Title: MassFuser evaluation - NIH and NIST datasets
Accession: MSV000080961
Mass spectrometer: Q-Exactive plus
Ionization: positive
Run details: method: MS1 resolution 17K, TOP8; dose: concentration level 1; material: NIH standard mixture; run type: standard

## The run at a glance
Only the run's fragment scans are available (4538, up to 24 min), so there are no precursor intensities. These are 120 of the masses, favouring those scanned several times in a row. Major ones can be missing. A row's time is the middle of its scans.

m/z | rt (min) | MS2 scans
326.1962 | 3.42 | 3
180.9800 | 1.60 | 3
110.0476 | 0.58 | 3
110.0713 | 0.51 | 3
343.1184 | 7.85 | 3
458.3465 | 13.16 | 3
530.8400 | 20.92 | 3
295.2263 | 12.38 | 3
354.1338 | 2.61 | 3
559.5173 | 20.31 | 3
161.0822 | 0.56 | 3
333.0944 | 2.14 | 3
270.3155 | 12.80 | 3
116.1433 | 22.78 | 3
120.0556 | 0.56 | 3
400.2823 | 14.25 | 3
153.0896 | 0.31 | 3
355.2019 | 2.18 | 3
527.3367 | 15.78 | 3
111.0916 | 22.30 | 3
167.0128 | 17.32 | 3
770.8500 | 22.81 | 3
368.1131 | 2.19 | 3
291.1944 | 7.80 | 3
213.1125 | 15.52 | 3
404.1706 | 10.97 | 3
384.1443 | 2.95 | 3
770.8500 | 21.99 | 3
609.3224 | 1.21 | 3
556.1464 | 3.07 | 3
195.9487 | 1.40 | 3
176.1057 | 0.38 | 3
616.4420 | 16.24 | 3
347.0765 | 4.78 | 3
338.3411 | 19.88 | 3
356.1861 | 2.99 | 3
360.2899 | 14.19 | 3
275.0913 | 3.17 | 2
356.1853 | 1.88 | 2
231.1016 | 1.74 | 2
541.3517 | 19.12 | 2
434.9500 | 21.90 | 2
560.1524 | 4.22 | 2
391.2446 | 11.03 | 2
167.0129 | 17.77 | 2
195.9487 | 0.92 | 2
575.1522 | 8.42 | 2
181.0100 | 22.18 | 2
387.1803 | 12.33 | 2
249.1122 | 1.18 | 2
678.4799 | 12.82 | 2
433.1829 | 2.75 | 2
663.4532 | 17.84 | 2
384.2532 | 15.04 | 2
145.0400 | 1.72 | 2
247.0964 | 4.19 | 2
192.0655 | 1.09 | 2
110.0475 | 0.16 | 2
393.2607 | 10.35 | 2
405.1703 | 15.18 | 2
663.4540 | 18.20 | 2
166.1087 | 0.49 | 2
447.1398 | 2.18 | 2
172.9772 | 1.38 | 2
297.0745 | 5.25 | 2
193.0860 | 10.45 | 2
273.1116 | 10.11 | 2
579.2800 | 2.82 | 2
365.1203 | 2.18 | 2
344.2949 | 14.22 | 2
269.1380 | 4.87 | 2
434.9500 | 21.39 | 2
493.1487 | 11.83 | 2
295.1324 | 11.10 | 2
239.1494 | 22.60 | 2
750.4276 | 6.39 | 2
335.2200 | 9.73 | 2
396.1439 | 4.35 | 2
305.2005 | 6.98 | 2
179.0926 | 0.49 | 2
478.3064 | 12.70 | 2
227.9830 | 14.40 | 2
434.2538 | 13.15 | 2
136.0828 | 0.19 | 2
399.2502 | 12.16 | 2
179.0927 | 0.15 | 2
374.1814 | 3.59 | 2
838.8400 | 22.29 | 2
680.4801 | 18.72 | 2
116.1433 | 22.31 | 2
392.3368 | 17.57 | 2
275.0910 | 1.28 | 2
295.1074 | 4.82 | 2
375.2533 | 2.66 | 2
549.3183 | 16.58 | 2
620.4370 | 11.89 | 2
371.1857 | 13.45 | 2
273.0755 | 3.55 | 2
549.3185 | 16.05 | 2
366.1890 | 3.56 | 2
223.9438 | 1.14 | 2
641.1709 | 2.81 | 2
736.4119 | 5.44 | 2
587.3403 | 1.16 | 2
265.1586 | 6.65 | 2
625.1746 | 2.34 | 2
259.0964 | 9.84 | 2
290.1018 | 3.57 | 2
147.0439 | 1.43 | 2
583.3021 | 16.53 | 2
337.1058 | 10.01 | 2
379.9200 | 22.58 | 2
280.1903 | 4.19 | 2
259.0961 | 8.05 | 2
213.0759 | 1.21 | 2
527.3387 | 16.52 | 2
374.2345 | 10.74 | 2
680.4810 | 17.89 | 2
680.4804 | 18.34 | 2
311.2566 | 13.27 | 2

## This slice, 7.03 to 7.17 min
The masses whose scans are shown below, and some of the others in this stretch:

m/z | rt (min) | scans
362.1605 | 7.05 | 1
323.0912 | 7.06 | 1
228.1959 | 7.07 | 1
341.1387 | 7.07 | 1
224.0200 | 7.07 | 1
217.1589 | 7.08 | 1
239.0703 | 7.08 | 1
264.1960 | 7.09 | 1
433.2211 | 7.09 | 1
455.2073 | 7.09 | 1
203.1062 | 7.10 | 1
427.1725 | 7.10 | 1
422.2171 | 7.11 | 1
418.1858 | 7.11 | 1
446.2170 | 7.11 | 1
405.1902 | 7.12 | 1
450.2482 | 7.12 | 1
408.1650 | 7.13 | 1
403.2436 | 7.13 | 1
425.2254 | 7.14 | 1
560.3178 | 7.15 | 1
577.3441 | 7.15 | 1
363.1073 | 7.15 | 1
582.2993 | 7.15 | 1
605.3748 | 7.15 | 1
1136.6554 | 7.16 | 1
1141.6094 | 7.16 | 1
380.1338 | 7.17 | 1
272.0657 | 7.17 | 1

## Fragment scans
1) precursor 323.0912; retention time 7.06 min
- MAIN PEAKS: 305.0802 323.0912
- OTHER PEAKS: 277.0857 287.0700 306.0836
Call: Ion C19H15O5+, likely [M+H]+ of C19H14O5; structure open. Class: Angucyclines.
Peak formulas, by exact mass: 277.0857: C18H13O3+ loss of CH2O2; 287.0700: C19H11O3+ loss of 2 H2O; 305.0802: C19H13O4+ loss of H2O; 323.0912: C19H15O5+ precursor
Candidates for C19H14O5 [M+H]+, with the chance of each: 1-acetyl-4-hydroxy-2-(2-oxopropyl)anthracene-9,10-dione, CC(=O)Cc1cc(O)c2c(c1C(C)=O)C(=O)c1ccccc1C2=O, p=17%; Tetrangomycin, CC1(O)CC(=O)c2c(ccc3c2C(=O)c2cccc(O)c2C3=O)C1, p=16%; CC1(O)CCc2c(ccc3c2C(=O)c2cccc(O)c2C3=O)C1=O, p=12%; O=C1c2ccc3c(c2C(=O)c2cccc(O)c21)C(=O)CC(CO)C3, p=5%; not listed, p=50%

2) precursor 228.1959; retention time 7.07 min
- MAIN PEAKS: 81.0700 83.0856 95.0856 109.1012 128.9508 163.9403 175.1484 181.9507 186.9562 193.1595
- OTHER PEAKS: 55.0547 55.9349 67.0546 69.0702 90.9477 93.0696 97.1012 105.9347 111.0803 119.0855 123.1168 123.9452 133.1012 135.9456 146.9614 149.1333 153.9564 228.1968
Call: The ion is C13H26NO2+.
Peak formulas, by exact mass: 55.0547: C4H7+ loss of C9H19NO2; 67.0546: C5H7+ loss of C8H19NO2; 69.0702: C5H9+ loss of C8H17NO2; 81.0700: C6H9+ loss of C7H17NO2; 83.0856: C6H11+ loss of C7H15NO2; 93.0696: C7H9+; 95.0856: C7H11+ loss of C6H15NO2; 97.1012: C7H13+ loss of C6H13NO2; 109.1012: C8H13+ loss of C5H13NO2; 111.0803: C7H11O+ loss of C6H15NO; 119.0855: C9H11+; 123.1168: C9H15+ loss of C4H11NO2; 133.1012: C10H13+; 149.1333: C11H17+; 175.1484: C13H19+ loss of 2 H2O + NH3; 193.1595: C13H21O+ loss of H2O + NH3; 228.1968: C13H26NO2+ precursor

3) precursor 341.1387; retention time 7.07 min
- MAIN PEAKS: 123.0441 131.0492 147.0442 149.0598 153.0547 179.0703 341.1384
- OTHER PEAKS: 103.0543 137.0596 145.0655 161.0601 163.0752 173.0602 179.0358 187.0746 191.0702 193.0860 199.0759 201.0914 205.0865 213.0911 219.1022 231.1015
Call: The ion is C20H21O5+.
Peak formulas, by exact mass: 103.0543: C8H7+; 123.0441: C7H7O2+; 131.0492: C9H7O+; 145.0655: C10H9O+ loss of C10H12O4; 147.0442: C9H7O2+ loss of C11H14O3; 149.0598: C9H9O2+ loss of C11H12O3; 153.0547: C8H9O3+ loss of C12H12O2; 163.0752: C10H11O2+ loss of C10H10O3; 173.0602: C11H9O2+ loss of C9H12O3; 179.0703: C10H11O3+ loss of C10H10O2; 187.0746: C12H11O2+ loss of C8H10O3; 191.0702: C11H11O3+ loss of C9H10O2; 193.0860: C11H13O3+ loss of C9H8O2; 201.0914: C13H13O2+ loss of C7H8O3; 205.0865: C12H13O3+ loss of C8H8O2; 213.0911: C14H13O2+ loss of C6H8O3; 231.1015: C14H15O3+ loss of C6H6O2; 341.1384: C20H21O5+ precursor

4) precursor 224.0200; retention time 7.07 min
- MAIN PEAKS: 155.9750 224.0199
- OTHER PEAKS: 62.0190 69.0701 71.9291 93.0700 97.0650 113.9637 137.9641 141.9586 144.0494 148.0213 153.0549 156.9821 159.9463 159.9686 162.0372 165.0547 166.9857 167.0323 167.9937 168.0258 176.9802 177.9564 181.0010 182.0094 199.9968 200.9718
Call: Reads as inorganic or metal-containing ion.

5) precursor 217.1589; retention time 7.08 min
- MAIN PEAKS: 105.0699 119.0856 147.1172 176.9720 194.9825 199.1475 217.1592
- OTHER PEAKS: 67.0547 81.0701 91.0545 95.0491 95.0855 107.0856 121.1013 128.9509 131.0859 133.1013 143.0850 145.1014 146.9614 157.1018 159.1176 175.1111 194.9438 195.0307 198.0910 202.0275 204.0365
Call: The ion is C15H21O+.
Peak formulas, by exact mass: 67.0547: C5H7+ loss of C10H14O; 81.0701: C6H9+ loss of C9H12O; 91.0545: C7H7+ loss of C8H14O; 95.0491: C6H7O+ loss of C9H14; 95.0855: C7H11+ loss of C8H10O; 105.0699: C8H9+ loss of C7H12O; 107.0856: C8H11+ loss of C7H10O; 119.0856: C9H11+ loss of C6H10O; 121.1013: C9H13+ loss of C6H8O; 131.0859: C10H11+ loss of C5H10O; 133.1013: C10H13+ loss of C5H8O; 143.0850: C11H11+ loss of C4H10O; 145.1014: C11H13+ loss of C4H8O; 147.1172: C11H15+ loss of C4H6O; 157.1018: C12H13+ loss of C3H8O; 159.1176: C12H15+ loss of C3H6O; 175.1111: C12H15O+ loss of C3H6; 199.1475: C15H19+ loss of H2O; 217.1592: C15H21O+ precursor

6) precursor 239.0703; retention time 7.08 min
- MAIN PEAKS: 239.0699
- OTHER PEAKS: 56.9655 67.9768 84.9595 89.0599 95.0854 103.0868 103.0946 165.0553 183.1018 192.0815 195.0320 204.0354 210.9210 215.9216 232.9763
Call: Best ion formula, uncertain: C15H11O3+.

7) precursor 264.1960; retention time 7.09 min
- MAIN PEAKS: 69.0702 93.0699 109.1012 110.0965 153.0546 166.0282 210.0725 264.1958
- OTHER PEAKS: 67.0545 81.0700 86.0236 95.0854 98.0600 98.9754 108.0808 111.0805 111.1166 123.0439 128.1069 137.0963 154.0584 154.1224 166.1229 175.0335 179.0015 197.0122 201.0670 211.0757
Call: The ion is C16H26NO2+.
Peak formulas, by exact mass: 67.0545: C5H7+ loss of C11H19NO2; 69.0702: C5H9+ loss of C11H17NO2; 81.0700: C6H9+ loss of C10H17NO2; 86.0236: C3H4NO2+ loss of C13H22; 93.0699: C7H9+ loss of C9H17NO2; 95.0854: C7H11+ loss of C9H15NO2; 98.0600: C5H8NO+ loss of C11H18O; 108.0808: C7H10N+ loss of C9H16O2; 109.1012: C8H13+ loss of C8H13NO2; 110.0965: C7H12N+ loss of C9H14O2; 111.0805: C7H11O+ loss of C9H15NO; 111.1166: C8H15+ loss of C8H11NO2; 123.0439: C7H7O2+ loss of C9H19N; 128.1069: C7H14NO+ loss of C9H12O; 137.0963: C9H13O+ loss of C7H13NO; 154.1224: C9H16NO+ loss of C7H10O; 166.1229: C10H16NO+ loss of C6H10O; 264.1958: C16H26NO2+ precursor

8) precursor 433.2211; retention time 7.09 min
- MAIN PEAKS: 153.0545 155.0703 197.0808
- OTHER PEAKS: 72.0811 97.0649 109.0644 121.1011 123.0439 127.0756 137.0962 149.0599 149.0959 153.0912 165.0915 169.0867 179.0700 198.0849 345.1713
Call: Ion C24H33O7+, likely [M+H]+ of C24H32O7; structure open.
Peak formulas, by exact mass: 97.0649: C6H9O+; 109.0644: C7H9O+; 121.1011: C9H13+; 123.0439: C7H7O2+; 127.0756: C7H11O2+; 137.0962: C9H13O+; 149.0599: C9H9O2+; 153.0545: C8H9O3+; 153.0912: C9H13O2+; 155.0703: C8H11O3+; 169.0867: C9H13O3+; 179.0700: C10H11O3+; 197.0808: C10H13O4+; 345.1713: C20H25O5+ loss of C4H8O2
Candidates for C24H32O7 [M+H]+, with the chance of each: Verrucosidinol A, COc1c(C)c(C(C)(O)C=C(C)C(=O)C(C)=CC2(C)OC(C)C3(C)OC23)oc(=O)c1C, p=44%; not listed, p=56%

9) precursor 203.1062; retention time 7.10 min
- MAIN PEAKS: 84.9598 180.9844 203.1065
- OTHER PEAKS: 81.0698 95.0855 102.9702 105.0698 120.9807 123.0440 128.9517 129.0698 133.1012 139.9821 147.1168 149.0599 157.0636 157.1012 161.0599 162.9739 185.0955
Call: Mass differences fit H2O to 185.0955, C3H6 to 161.0599. Small ions: 147.1168 C11H15+, 123.0440 C7H7O2+, 95.0855 C7H11+.

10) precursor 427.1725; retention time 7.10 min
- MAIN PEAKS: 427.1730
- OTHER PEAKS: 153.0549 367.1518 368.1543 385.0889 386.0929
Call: Ion C22H28NaO7+, likely [M+Na]+ of C22H28O7; structure open.
Peak formulas, by exact mass: 153.0549: C8H9O3+; 367.1518: C20H24NaO5+ loss of C2H4O2; 427.1730: C22H28NaO7+ precursor

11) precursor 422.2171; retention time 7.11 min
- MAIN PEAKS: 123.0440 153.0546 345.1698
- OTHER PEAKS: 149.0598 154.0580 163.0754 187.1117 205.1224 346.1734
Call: Elutes with scan 10, and the two masses fit one molecule, C22H28O7, as [M+Na]+ there and [M+NH4]+ here. Level 2: [1-(3,4-dihydroxy-5-methoxyphenyl)-7-(3,4-dihydroxyphenyl)heptan-3-yl] acetate | C22H28O7 | [M+NH4]+ | COc1cc(CCC(CCCCc2ccc(O)c(O)c2)OC(C)=O)cc(O)c1O.
Peak formulas, by exact mass: 123.0440: C7H7O2+; 149.0598: C9H9O2+; 153.0546: C8H9O3+; 163.0754: C10H11O2+; 187.1117: C13H15O+; 205.1224: C13H17O2+; 345.1698: C20H25O5+ loss of C2H7NO2

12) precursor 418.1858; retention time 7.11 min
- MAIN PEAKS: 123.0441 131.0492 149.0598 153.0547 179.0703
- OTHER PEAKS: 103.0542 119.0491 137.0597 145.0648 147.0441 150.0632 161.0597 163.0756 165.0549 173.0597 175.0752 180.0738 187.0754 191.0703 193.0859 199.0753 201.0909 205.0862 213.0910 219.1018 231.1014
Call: Ion C22H28NO7+, likely [M+NH4]+ of C22H24O7; structure open.
Peak formulas, by exact mass: 103.0542: C8H7+; 123.0441: C7H7O2+; 131.0492: C9H7O+; 145.0648: C10H9O+; 147.0441: C9H7O2+; 149.0598: C9H9O2+; 153.0547: C8H9O3+; 161.0597: C10H9O2+; 163.0756: C10H11O2+; 165.0549: C9H9O3+; 173.0597: C11H9O2+; 179.0703: C10H11O3+; 187.0754: C12H11O2+; 191.0703: C11H11O3+; 193.0859: C11H13O3+; 199.0753: C13H11O2+; 201.0909: C13H13O2+; 205.0862: C12H13O3+; 213.0910: C14H13O2+; 219.1018: C13H15O3+ loss of C9H13NO4; 231.1014: C14H15O3+ loss of C8H13NO4

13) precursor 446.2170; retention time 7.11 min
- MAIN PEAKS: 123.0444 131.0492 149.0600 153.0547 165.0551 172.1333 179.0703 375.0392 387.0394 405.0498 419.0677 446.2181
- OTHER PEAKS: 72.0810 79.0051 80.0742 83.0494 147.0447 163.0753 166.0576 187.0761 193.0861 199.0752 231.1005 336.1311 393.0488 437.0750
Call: The ion is C24H32NO7+. Another ion of the same compound would help confirm this.
Peak formulas, by exact mass: 72.0810: C4H10N+; 83.0494: C5H7O+; 123.0444: C7H7O2+; 131.0492: C9H7O+; 147.0447: C9H7O2+; 149.0600: C9H9O2+; 153.0547: C8H9O3+; 163.0753: C10H11O2+; 165.0551: C9H9O3+; 172.1333: C9H18NO2+; 179.0703: C10H11O3+; 187.0761: C12H11O2+; 193.0861: C11H13O3+; 199.0752: C13H11O2+; 446.2181: C24H32NO7+ precursor

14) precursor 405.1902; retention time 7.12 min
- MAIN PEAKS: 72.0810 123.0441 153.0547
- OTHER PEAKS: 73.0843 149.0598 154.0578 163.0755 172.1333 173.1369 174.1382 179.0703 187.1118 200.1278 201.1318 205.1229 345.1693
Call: Appears at about the same time as scan 10, and together they fit one molecule, C22H28O7, as [M+Na]+ there and [M+H]+ here. [M+H]+ of C22H28O7; a weak lead is COc1cc(CCC(CCCCc2ccc(O)c(O)c2)OC(C)=O)cc(O)c1O or something close to it. Class: Diarylheptanoids.
Peak formulas, by exact mass: 123.0441: C7H7O2+; 149.0598: C9H9O2+; 153.0547: C8H9O3+; 163.0755: C10H11O2+; 187.1118: C13H15O+; 205.1229: C13H17O2+; 345.1693: C20H25O5+ loss of C2H4O2
Candidates for C22H28O7 [M+H]+, with the chance of each: COc1cc(CCC(CCCCc2ccc(O)c(O)c2)OC(C)=O)cc(O)c1O, p=45%; not listed, p=55%

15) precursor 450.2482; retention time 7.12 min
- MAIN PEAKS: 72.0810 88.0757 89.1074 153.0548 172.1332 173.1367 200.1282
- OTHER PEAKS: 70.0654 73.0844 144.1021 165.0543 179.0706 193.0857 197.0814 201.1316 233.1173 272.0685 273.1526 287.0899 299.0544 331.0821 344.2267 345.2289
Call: Elutes with scan 8, and together they fit one molecule, C24H32O7, as [M+H]+ there and [M+NH4]+ here. That would make the ion C24H36NO7+.
Peak formulas, by exact mass: 153.0548: C8H9O3+; 165.0543: C9H9O3+; 172.1332: C9H18NO2+; 179.0706: C10H11O3+; 193.0857: C11H13O3+; 197.0814: C10H13O4+; 200.1282: C10H18NO3+; 233.1173: C14H17O3+

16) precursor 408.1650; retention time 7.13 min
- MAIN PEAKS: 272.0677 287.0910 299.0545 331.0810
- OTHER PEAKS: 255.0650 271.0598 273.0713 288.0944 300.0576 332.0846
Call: Ion C20H26NO8+, likely [M+NH4]+ of C20H22O8; structure open.
Peak formulas, by exact mass: 272.0677: C15H12O5+•; 287.0910: C16H15O5+ loss of C4H11NO3; 331.0810: C17H15O7+
Candidates for C20H22O8 [M+NH4]+, with the chance of each: CCCOC(=O)c1c(O)cc(C)cc1Oc1c(OC)cc(O)cc1C(=O)OC (in silico), p=20%; not listed, p=80%

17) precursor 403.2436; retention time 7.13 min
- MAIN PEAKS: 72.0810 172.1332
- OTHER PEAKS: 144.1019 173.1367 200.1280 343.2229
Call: Ion C19H35N2O7+, likely [M+H]+ of C19H34N2O7; structure open. Class: Peptidomimetics.
Peak formulas, by exact mass: 72.0810: C4H10N+; 144.1019: C7H14NO2+; 172.1332: C9H18NO2+; 200.1280: C10H18NO3+; 343.2229: C17H31N2O5+ loss of C2H4O2

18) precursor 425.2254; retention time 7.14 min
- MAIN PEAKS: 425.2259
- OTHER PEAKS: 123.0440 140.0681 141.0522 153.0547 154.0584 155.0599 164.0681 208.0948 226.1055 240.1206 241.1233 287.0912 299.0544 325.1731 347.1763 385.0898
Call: Appears at about the same time as scan 17, and together they fit one molecule, C19H34N2O7, as [M+H]+ there and [M+Na]+ here. The ion is then C19H34N2NaO7+.
Peak formulas, by exact mass: 141.0522: C5H10NaO3+; 153.0547: C8H9O3+; 164.0681: C7H11NNaO2+; 208.0948: C9H15NNaO3+; 226.1055: C9H17NNaO4+ loss of C10H17NO3; 240.1206: C10H19NNaO4+ loss of C9H15NO3; 325.1731: C14H26N2NaO5+ loss of C5H8O2; 425.2259: C19H34N2NaO7+ precursor

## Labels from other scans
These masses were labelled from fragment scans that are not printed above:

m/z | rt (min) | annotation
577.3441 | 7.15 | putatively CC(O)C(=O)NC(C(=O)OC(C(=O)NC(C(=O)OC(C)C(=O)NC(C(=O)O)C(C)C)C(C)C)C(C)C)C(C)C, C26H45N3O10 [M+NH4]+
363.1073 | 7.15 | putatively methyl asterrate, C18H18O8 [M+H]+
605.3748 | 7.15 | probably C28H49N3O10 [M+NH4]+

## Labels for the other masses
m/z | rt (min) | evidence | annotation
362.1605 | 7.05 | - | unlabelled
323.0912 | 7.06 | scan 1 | probably C19H14O5 [M+H]+
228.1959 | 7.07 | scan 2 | C13H26NO2+
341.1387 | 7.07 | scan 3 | C20H21O5+
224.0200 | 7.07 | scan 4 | probably an inorganic or metal-containing ion
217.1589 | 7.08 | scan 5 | C15H21O+
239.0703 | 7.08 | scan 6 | tentatively C15H11O3+
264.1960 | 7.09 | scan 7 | C16H26NO2+
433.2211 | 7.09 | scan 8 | probably C24H32O7 [M+H]+
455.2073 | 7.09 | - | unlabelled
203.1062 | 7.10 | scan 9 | unlabelled
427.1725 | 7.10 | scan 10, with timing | probably [M+Na]+ of the molecule that gives 422.2171 (C22H28O7)
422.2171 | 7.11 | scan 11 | putatively [1-(3,4-dihydroxy-5-methoxyphenyl)-7-(3,4-dihydroxyphenyl)heptan-3-yl] acetate, C22H28O7 [M+NH4]+
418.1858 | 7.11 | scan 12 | probably C22H24O7 [M+NH4]+
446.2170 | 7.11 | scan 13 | probably C24H32NO7+
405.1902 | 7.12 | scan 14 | tentatively COc1cc(CCC(CCCCc2ccc(O)c(O)c2)OC(C)=O)cc(O)c1O or an isomer, C22H28O7 [M+H]+
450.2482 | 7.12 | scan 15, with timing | probably [M+NH4]+ of the molecule that gives 433.2211 (C24H32O7)
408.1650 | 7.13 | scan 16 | probably C20H22O8 [M+NH4]+
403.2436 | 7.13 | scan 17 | probably C19H34N2O7 [M+H]+
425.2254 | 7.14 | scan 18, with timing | probably [M+Na]+ of the molecule that gives 403.2436 (C19H34N2O7)
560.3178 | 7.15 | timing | probably [M+H]+ of the molecule that gives 577.3441 (C26H45N3O10)
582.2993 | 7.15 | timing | probably [M+Na]+ of the molecule that gives 577.3441 (C26H45N3O10)
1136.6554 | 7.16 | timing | probably [2M+NH4]+ of the molecule that gives 577.3441 (C26H45N3O10)
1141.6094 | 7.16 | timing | probably [2M+Na]+ of the molecule that gives 577.3441 (C26H45N3O10)
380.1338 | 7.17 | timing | probably [M+NH4]+ of the molecule that gives 363.1073 (putatively methyl asterrate)
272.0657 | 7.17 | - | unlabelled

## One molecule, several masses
- At 7.09 min, 2 masses probably come from one molecule, C24H32O7: 433.2211 [M+H]+ and 450.2482 [M+NH4]+.
- At 7.11 min, 2 masses probably come from one molecule, putatively [1-(3,4-dihydroxy-5-methoxyphenyl)-7-(3,4-dihydroxyphenyl)heptan-3-yl] acetate (C22H28O7): 422.2171 [M+NH4]+ and 427.1725 [M+Na]+.
- At 7.13 min, 2 masses probably come from one molecule, C19H34N2O7: 403.2436 [M+H]+ and 425.2254 [M+Na]+.
- At 7.15 min, 5 masses probably come from one molecule, putatively CC(O)C(=O)NC(C(=O)OC(C(=O)NC(C(=O)OC(C)C(=O)NC(C(=O)O)C(C)C)C(C)C)C(C)C)C(C)C (C26H45N3O10): 577.3441 [M+NH4]+, 560.3178 [M+H]+, 582.2993 [M+Na]+, 1141.6094 [2M+Na]+ and 1136.6554 [2M+NH4]+.
- At 7.15 min, 2 masses probably come from one molecule, putatively methyl asterrate (C18H18O8): 363.1073 [M+H]+ and 380.1338 [M+NH4]+.